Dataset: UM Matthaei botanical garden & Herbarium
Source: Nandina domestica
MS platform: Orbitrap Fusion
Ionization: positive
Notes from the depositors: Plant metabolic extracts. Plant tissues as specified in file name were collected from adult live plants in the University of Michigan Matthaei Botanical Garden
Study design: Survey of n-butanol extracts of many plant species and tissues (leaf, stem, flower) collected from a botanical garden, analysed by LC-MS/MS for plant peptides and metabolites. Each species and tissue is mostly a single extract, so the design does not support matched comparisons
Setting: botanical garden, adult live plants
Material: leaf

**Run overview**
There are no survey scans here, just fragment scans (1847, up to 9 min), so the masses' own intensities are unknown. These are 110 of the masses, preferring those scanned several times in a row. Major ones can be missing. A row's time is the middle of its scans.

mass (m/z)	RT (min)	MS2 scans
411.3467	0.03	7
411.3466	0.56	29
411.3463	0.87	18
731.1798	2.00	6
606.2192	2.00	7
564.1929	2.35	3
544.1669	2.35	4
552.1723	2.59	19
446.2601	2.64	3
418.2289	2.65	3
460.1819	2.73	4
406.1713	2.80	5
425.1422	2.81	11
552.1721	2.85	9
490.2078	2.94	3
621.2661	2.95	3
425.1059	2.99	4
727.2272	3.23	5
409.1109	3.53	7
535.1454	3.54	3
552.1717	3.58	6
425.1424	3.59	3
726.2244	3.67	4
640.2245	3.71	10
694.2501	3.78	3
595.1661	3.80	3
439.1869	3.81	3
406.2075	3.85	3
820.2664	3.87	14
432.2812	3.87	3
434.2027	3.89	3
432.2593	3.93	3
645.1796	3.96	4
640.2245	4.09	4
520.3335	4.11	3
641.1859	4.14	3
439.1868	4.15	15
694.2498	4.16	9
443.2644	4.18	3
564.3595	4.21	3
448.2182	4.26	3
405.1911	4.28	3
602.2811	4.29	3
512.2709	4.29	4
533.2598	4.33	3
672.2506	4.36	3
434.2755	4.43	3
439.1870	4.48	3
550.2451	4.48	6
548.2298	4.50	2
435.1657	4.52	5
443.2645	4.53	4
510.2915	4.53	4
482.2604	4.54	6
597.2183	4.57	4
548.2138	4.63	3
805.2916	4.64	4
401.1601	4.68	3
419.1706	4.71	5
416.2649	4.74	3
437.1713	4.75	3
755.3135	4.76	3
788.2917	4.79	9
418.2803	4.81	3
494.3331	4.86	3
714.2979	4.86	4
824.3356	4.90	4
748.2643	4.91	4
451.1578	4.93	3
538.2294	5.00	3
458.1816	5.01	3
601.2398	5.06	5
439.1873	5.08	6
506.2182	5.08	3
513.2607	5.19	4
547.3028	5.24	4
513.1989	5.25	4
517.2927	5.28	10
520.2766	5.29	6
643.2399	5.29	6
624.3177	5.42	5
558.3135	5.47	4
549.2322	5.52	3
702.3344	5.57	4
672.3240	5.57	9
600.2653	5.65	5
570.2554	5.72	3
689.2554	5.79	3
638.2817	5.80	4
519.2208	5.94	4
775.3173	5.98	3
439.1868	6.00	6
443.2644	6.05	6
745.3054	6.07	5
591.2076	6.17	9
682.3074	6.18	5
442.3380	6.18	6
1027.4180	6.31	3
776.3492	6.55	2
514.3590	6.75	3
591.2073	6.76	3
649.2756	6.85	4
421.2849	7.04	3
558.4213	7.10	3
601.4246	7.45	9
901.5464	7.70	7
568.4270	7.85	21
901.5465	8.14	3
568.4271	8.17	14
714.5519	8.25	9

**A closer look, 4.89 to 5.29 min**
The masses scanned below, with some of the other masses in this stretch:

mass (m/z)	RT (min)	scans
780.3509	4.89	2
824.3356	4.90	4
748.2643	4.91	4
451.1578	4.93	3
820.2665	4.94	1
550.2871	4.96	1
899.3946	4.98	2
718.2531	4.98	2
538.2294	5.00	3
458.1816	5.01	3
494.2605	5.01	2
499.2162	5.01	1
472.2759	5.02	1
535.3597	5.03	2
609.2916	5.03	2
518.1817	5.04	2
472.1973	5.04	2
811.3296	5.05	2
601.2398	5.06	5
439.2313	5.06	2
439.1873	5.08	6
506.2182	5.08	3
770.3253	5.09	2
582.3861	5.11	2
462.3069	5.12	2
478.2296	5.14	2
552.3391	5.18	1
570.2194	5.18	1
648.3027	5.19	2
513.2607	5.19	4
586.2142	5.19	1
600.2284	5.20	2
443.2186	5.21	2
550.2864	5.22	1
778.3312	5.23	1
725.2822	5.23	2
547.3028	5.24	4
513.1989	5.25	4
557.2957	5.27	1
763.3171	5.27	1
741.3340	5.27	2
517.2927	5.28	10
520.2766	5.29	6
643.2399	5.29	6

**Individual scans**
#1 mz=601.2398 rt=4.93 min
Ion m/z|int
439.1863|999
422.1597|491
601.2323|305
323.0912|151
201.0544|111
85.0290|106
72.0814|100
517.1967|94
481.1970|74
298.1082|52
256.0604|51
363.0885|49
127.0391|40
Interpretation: Precursor loses C6H10O5 to 439.1863. Ranked ion formulas (unconfirmed): C30H37N2O11+, score 0.55; C22H41N4O13S+, score 0.15. Top candidate: [M+H]+ of C30H36N2O11. Assuming C30H37N2O11+: fragments: 517.1967 C29H29N2O7+, 481.1970 C26H29N2O7+, 439.1863 C24H27N2O6+, 422.1597 C24H24NO6+, 363.0885 C21H15O6+, 323.0912 C19H15O5+, 298.1082 C17H16NO4+, 256.0604 C14H10NO4+, 201.0544 C12H9O3+, 127.0391 C6H7O3+, 85.0290 C4H5O2+, 72.0814 C4H10N+.

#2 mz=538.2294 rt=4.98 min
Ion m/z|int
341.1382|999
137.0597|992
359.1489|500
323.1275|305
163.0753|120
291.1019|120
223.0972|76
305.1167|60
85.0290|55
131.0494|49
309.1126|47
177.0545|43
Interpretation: Tentatively Matairesinoside, COc1cc(CC2COC(=O)C2Cc2ccc(OC3OC(CO)C(O)C(O)C3O)c(OC)c2)ccc1O or a related isomer (C26H32O11, [M+NH4]+). Confidence 0.53.
Peak formulas, by exact mass:
  85.0290 C4H5O2+
  131.0494 C9H7O+
  137.0597 C8H9O2+
  163.0753 C10H11O2+
  177.0545 C10H9O3+
  223.0972 C12H15O4+
  291.1019 C19H15O3+
  341.1382 C20H21O5+ (C6H15NO6 lost)
  359.1489 C20H23O6+ (C6H13NO5 lost)

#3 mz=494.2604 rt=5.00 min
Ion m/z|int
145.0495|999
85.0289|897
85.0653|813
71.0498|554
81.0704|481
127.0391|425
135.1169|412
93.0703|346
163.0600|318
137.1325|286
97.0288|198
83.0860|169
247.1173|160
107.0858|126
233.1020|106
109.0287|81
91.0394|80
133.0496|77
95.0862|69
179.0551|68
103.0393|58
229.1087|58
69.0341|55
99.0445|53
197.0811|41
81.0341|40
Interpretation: Likely formula C22H36O11 ([M+NH4]+, ion C22H40NO11+). Confidence 1.00.
Peak formulas, by exact mass:
  69.0341 C4H5O+
  71.0498 C4H7O+
  81.0341 C5H5O+
  81.0704 C6H9+
  83.0860 C6H11+
  85.0289 C4H5O2+
  85.0653 C5H9O+
  91.0394 C3H7O3+
  93.0703 C7H9+
  95.0862 C7H11+
  97.0288 C5H5O2+
  99.0445 C5H7O2+
  103.0393 C4H7O3+
  107.0858 C8H11+
  109.0287 C6H5O2+
  127.0391 C6H7O3+
  133.0496 C5H9O4+
  135.1169 C10H15+
  137.1325 C10H17+
  145.0495 C6H9O4+
  163.0600 C6H11O5+
  179.0551 C6H11O6+
  197.0811 C10H13O4+
  233.1020 C10H17O6+
  247.1173 C11H19O6+

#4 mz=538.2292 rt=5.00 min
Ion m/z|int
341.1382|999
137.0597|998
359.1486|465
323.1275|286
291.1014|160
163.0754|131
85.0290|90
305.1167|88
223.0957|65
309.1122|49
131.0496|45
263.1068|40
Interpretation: Tentatively Matairesinoside, COc1cc(CC2COC(=O)C2Cc2ccc(OC3OC(CO)C(O)C(O)C3O)c(OC)c2)ccc1O or a related isomer (C26H32O11, [M+NH4]+). Confidence 0.53.
Peak formulas, by exact mass:
  85.0290 C4H5O2+
  131.0496 C9H7O+
  137.0597 C8H9O2+
  163.0754 C10H11O2+
  223.0957 C12H15O4+
  263.1068 C18H15O2+
  291.1014 C19H15O3+
  341.1382 C20H21O5+ (C6H15NO6 lost)
  359.1486 C20H23O6+ (C6H13NO5 lost)

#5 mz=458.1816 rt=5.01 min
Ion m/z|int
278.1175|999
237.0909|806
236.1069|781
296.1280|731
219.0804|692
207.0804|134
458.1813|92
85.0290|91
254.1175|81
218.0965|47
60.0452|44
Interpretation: Likely formula C24H27NO8 ([M+H]+, ion C24H28NO8+). Confidence 0.86.
Peak formulas, by exact mass:
  60.0452 C2H6NO+
  85.0290 C4H5O2+
  207.0804 C15H11O+
  218.0965 C16H12N+
  219.0804 C16H11O+
  236.1069 C16H14NO+
  237.0909 C16H13O2+
  254.1175 C16H16NO2+
  278.1175 C18H16NO2+ (C6H12O6 lost)
  296.1280 C18H18NO3+ (C6H10O5 lost)
  458.1813 C24H28NO8+ precursor

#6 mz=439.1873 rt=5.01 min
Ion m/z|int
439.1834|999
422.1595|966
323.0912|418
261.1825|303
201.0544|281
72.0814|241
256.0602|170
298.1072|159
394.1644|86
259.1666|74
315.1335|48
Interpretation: Likely formula C24H26N2O6 ([M+H]+, ion C24H27N2O6+). Confidence 0.82.
Peak formulas, by exact mass:
  72.0814 C4H10N+
  201.0544 C12H9O3+
  256.0602 C14H10NO4+ (C10H17NO2 lost)
  298.1072 C17H16NO4+ (C7H11NO2 lost)
  315.1335 C17H19N2O4+ (C7H8O2 lost)
  323.0912 C19H15O5+ (C5H12N2O lost)
  394.1644 C23H24NO5+ (CH3NO lost)
  422.1595 C24H24NO6+ (NH3 lost)
  439.1834 C24H27N2O6+ precursor

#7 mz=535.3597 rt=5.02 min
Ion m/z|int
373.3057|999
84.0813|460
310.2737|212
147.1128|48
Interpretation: Ion formula probably C26H51N2O9+. This ion alone may not settle the call. Confidence 0.60.
Peak formulas, by exact mass:
  84.0813 C5H10N+
  147.1128 C6H15N2O2+
  310.2737 C19H36NO2+
  373.3057 C20H41N2O4+ (C6H10O5 lost)

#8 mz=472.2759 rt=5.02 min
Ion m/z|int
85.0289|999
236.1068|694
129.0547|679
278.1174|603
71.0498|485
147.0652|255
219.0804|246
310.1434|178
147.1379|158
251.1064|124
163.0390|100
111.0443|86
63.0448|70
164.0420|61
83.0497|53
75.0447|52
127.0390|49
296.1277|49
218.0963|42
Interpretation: Ion formula probably C20H42NO11+. Confidence 0.70.
Peak formulas, by exact mass:
  63.0448 C2H7O2+
  71.0498 C4H7O+
  75.0447 C3H7O2+
  83.0497 C5H7O+
  85.0289 C4H5O2+
  111.0443 C6H7O2+
  127.0390 C6H7O3+
  129.0547 C6H9O3+
  147.0652 C6H11O4+
  147.1379 C8H19O2+
  163.0390 C9H7O3+
  218.0963 C16H12N+
  219.0804 C16H11O+
  236.1068 C16H14NO+
  251.1064 C17H15O2+

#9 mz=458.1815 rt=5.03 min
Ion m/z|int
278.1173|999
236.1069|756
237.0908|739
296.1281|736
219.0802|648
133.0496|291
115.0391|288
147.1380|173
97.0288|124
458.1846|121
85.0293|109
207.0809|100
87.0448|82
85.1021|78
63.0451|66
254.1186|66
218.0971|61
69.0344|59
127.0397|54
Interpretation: Likely formula C24H27NO8 ([M+H]+, ion C24H28NO8+). Confidence 0.84.
Peak formulas, by exact mass:
  63.0451 C2H7O2+
  69.0344 C4H5O+
  85.0293 C4H5O2+
  85.1021 C6H13+
  87.0448 C4H7O2+
  97.0288 C5H5O2+
  115.0391 C5H7O3+
  127.0397 C6H7O3+
  133.0496 C5H9O4+
  147.1380 C8H19O2+
  207.0809 C15H11O+
  218.0971 C16H12N+
  219.0802 C16H11O+
  236.1069 C16H14NO+
  237.0908 C16H13O2+
  254.1186 C16H16NO2+
  278.1173 C18H16NO2+ (C6H12O6 lost)
  296.1281 C18H18NO3+ (C6H10O5 lost)
  458.1846 C24H28NO8+ precursor

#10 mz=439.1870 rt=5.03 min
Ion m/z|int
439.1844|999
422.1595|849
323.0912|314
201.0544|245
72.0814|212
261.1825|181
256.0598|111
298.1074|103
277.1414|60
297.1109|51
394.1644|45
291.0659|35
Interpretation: Likely formula C24H26N2O6 ([M+H]+, ion C24H27N2O6+). Confidence 0.82.
Peak formulas, by exact mass:
  72.0814 C4H10N+
  201.0544 C12H9O3+
  256.0598 C14H10NO4+ (C10H17NO2 lost)
  291.0659 C18H11O4+ (C6H16N2O2 lost)
  297.1109 C18H17O4+ (C6H10N2O2 lost)
  298.1074 C17H16NO4+ (C7H11NO2 lost)
  323.0912 C19H15O5+ (C5H12N2O lost)
  394.1644 C23H24NO5+ (CH3NO lost)
  422.1595 C24H24NO6+ (NH3 lost)
  439.1844 C24H27N2O6+ precursor

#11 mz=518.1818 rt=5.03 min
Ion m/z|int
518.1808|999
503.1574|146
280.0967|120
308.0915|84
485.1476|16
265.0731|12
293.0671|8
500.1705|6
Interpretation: Ranked ion formulas (unconfirmed): C29H28NO8+, score 0.85. Top candidate: [M+H]+ of C29H27NO8. Assuming C29H28NO8+: fragments: 500.1705 C29H26NO7+, 308.0915 C18H14NO4+, 293.0671 C14H13O7+, 280.0967 C17H14NO3+.

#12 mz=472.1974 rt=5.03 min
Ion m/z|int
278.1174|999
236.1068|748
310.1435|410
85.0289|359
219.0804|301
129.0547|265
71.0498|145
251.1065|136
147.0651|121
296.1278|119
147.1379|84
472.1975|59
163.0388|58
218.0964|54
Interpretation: Likely formula C25H29NO8 ([M+H]+, ion C25H30NO8+). This scan alone may not settle the call. Confidence 0.86.
Peak formulas, by exact mass:
  71.0498 C4H7O+
  85.0289 C4H5O2+
  129.0547 C6H9O3+
  147.0651 C6H11O4+
  147.1379 C8H19O2+
  163.0388 C9H7O3+
  218.0964 C16H12N+
  219.0804 C16H11O+
  236.1068 C16H14NO+
  251.1065 C17H15O2+
  278.1174 C18H16NO2+ (C7H14O6 lost)
  296.1278 C18H18NO3+ (C7H12O5 lost)
  310.1435 C19H20NO3+ (C6H10O5 lost)
  472.1975 C25H30NO8+ precursor

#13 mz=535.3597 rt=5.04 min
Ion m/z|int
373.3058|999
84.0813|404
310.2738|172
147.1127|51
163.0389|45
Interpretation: Ion formula probably C26H51N2O9+. This ion alone may not settle the call. Confidence 0.60.
Peak formulas, by exact mass:
  84.0813 C5H10N+
  147.1127 C6H15N2O2+
  163.0389 C9H7O3+
  310.2738 C19H36NO2+
  373.3058 C20H41N2O4+ (C6H10O5 lost)

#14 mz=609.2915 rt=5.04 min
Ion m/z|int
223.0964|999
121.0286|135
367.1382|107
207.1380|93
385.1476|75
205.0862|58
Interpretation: Ion formula probably C31H45O12+. Confidence 0.80.
Peak formulas, by exact mass:
  121.0286 C7H5O2+
  205.0862 C12H13O3+
  207.1380 C13H19O2+
  223.0964 C12H15O4+
  367.1382 C18H23O8+

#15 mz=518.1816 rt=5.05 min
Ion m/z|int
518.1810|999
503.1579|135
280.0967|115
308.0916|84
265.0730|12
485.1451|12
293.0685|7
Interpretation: Ranked ion formulas (unconfirmed): C29H28NO8+, score 0.52. Top candidate: [M+H]+ of C29H27NO8. Assuming C29H28NO8+: assigned product ions: 308.0916 C18H14NO4+, 280.0967 C17H14NO3+.

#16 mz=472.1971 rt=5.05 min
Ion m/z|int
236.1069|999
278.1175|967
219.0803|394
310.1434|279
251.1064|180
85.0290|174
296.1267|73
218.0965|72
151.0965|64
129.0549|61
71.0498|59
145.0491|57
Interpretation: Likely formula C25H29NO8 ([M+H]+, ion C25H30NO8+). This scan alone may not settle the call. Confidence 0.84.
Peak formulas, by exact mass:
  71.0498 C4H7O+
  85.0290 C4H5O2+
  129.0549 C6H9O3+
  145.0491 C6H9O4+
  151.0965 C6H15O4+
  218.0965 C16H12N+
  219.0803 C16H11O+
  236.1069 C16H14NO+
  251.1064 C17H15O2+
  278.1175 C18H16NO2+ (C7H14O6 lost)
  310.1434 C19H20NO3+ (C6H10O5 lost)

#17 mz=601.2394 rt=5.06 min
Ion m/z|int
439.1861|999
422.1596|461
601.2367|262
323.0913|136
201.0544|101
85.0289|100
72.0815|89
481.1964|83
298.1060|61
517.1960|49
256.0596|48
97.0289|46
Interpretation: Precursor loses C6H10O5 to 439.1861. Small ions: 85.0289 C4H5O2+, 72.0815 C4H10N+. Ranked ion formulas (unconfirmed): C30H37N2O11+, score 0.40; C22H41N4O13S+, score 0.14.

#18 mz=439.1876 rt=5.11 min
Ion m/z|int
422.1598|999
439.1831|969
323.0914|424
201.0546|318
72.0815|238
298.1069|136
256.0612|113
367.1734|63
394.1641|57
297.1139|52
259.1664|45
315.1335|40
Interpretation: Likely formula C24H26N2O6 ([M+H]+, ion C24H27N2O6+). Confidence 0.83.
Peak formulas, by exact mass:
  72.0815 C4H10N+
  201.0546 C12H9O3+
  256.0612 C14H10NO4+ (C10H17NO2 lost)
  297.1139 C18H17O4+ (C6H10N2O2 lost)
  298.1069 C17H16NO4+ (C7H11NO2 lost)
  315.1335 C17H19N2O4+ (C7H8O2 lost)
  323.0914 C19H15O5+ (C5H12N2O lost)
  394.1641 C23H24NO5+ (CH3NO lost)
  422.1598 C24H24NO6+ (NH3 lost)
  439.1831 C24H27N2O6+ precursor

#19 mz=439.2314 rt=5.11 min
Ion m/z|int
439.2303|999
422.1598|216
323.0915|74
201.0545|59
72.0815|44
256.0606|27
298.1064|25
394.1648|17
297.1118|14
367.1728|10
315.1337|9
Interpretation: The ion is C21H36NaO8+. This scan alone may not settle the call.

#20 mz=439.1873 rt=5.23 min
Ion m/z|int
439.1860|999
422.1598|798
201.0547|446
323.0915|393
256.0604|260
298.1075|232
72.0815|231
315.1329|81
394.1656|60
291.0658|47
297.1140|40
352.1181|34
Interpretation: Likely formula C24H26N2O6 ([M+H]+, ion C24H27N2O6+). Confidence 0.84.
Peak formulas, by exact mass:
  72.0815 C4H10N+
  201.0547 C12H9O3+
  256.0604 C14H10NO4+ (C10H17NO2 lost)
  291.0658 C18H11O4+ (C6H16N2O2 lost)
  297.1140 C18H17O4+ (C6H10N2O2 lost)
  298.1075 C17H16NO4+ (C7H11NO2 lost)
  315.1329 C17H19N2O4+ (C7H8O2 lost)
  323.0915 C19H15O5+ (C5H12N2O lost)
  352.1181 C20H18NO5+ (C4H9NO lost)
  394.1656 C23H24NO5+ (CH3NO lost)
  422.1598 C24H24NO6+ (NH3 lost)
  439.1860 C24H27N2O6+ precursor

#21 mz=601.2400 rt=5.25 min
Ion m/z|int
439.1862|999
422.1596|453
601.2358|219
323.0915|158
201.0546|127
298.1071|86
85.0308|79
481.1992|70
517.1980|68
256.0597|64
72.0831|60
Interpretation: Precursor loses C6H10O5 to 439.1862. Ranked ion formulas (unconfirmed): C30H37N2O11+, score 0.13.

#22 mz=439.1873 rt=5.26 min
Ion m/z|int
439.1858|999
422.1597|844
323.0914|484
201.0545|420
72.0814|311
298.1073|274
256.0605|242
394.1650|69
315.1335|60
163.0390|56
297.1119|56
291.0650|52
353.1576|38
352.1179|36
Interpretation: Likely formula C24H26N2O6 ([M+H]+, ion C24H27N2O6+). Confidence 0.84.
Peak formulas, by exact mass:
  72.0814 C4H10N+
  163.0390 C9H7O3+
  201.0545 C12H9O3+
  256.0605 C14H10NO4+ (C10H17NO2 lost)
  291.0650 C18H11O4+ (C6H16N2O2 lost)
  297.1119 C18H17O4+ (C6H10N2O2 lost)
  298.1073 C17H16NO4+ (C7H11NO2 lost)
  315.1335 C17H19N2O4+ (C7H8O2 lost)
  323.0914 C19H15O5+ (C5H12N2O lost)
  352.1179 C20H18NO5+ (C4H9NO lost)
  394.1650 C23H24NO5+ (CH3NO lost)
  422.1597 C24H24NO6+ (NH3 lost)
  439.1858 C24H27N2O6+ precursor

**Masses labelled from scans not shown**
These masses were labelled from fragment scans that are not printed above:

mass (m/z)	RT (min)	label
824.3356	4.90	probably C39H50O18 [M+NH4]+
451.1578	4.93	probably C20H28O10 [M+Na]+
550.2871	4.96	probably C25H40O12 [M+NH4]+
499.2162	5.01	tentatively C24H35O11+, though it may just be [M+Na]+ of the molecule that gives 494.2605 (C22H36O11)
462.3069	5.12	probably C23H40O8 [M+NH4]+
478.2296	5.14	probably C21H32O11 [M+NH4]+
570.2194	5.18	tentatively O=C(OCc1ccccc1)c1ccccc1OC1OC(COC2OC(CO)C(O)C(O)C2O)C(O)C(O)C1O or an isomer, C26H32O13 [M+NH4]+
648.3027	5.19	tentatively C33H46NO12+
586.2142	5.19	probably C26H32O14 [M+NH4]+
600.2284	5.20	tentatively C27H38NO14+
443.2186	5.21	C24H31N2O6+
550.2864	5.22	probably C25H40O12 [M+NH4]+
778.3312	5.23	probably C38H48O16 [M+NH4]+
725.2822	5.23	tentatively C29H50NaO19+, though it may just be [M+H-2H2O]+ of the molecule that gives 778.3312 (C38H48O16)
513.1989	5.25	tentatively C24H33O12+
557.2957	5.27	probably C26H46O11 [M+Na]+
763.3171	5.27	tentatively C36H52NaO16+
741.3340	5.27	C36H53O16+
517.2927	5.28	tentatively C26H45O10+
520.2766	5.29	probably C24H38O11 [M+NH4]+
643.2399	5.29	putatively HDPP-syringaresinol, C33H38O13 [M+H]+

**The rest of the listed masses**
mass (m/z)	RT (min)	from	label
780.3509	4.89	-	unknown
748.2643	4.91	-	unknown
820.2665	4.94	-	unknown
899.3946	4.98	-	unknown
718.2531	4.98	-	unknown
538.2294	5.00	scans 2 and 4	tentatively Matairesinoside or an isomer, C26H32O11 [M+NH4]+
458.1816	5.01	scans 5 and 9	probably C24H27NO8 [M+H]+
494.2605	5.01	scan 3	probably C22H36O11 [M+NH4]+
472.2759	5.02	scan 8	tentatively C20H42NO11+
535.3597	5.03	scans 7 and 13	tentatively C26H51N2O9+
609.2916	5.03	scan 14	tentatively C31H45O12+
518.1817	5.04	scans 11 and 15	unknown
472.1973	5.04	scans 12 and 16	probably C25H29NO8 [M+H]+
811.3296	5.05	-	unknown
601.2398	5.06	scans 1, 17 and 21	unknown
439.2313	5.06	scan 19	probably C21H36NaO8+
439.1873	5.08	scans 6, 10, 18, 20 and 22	probably C24H26N2O6 [M+H]+
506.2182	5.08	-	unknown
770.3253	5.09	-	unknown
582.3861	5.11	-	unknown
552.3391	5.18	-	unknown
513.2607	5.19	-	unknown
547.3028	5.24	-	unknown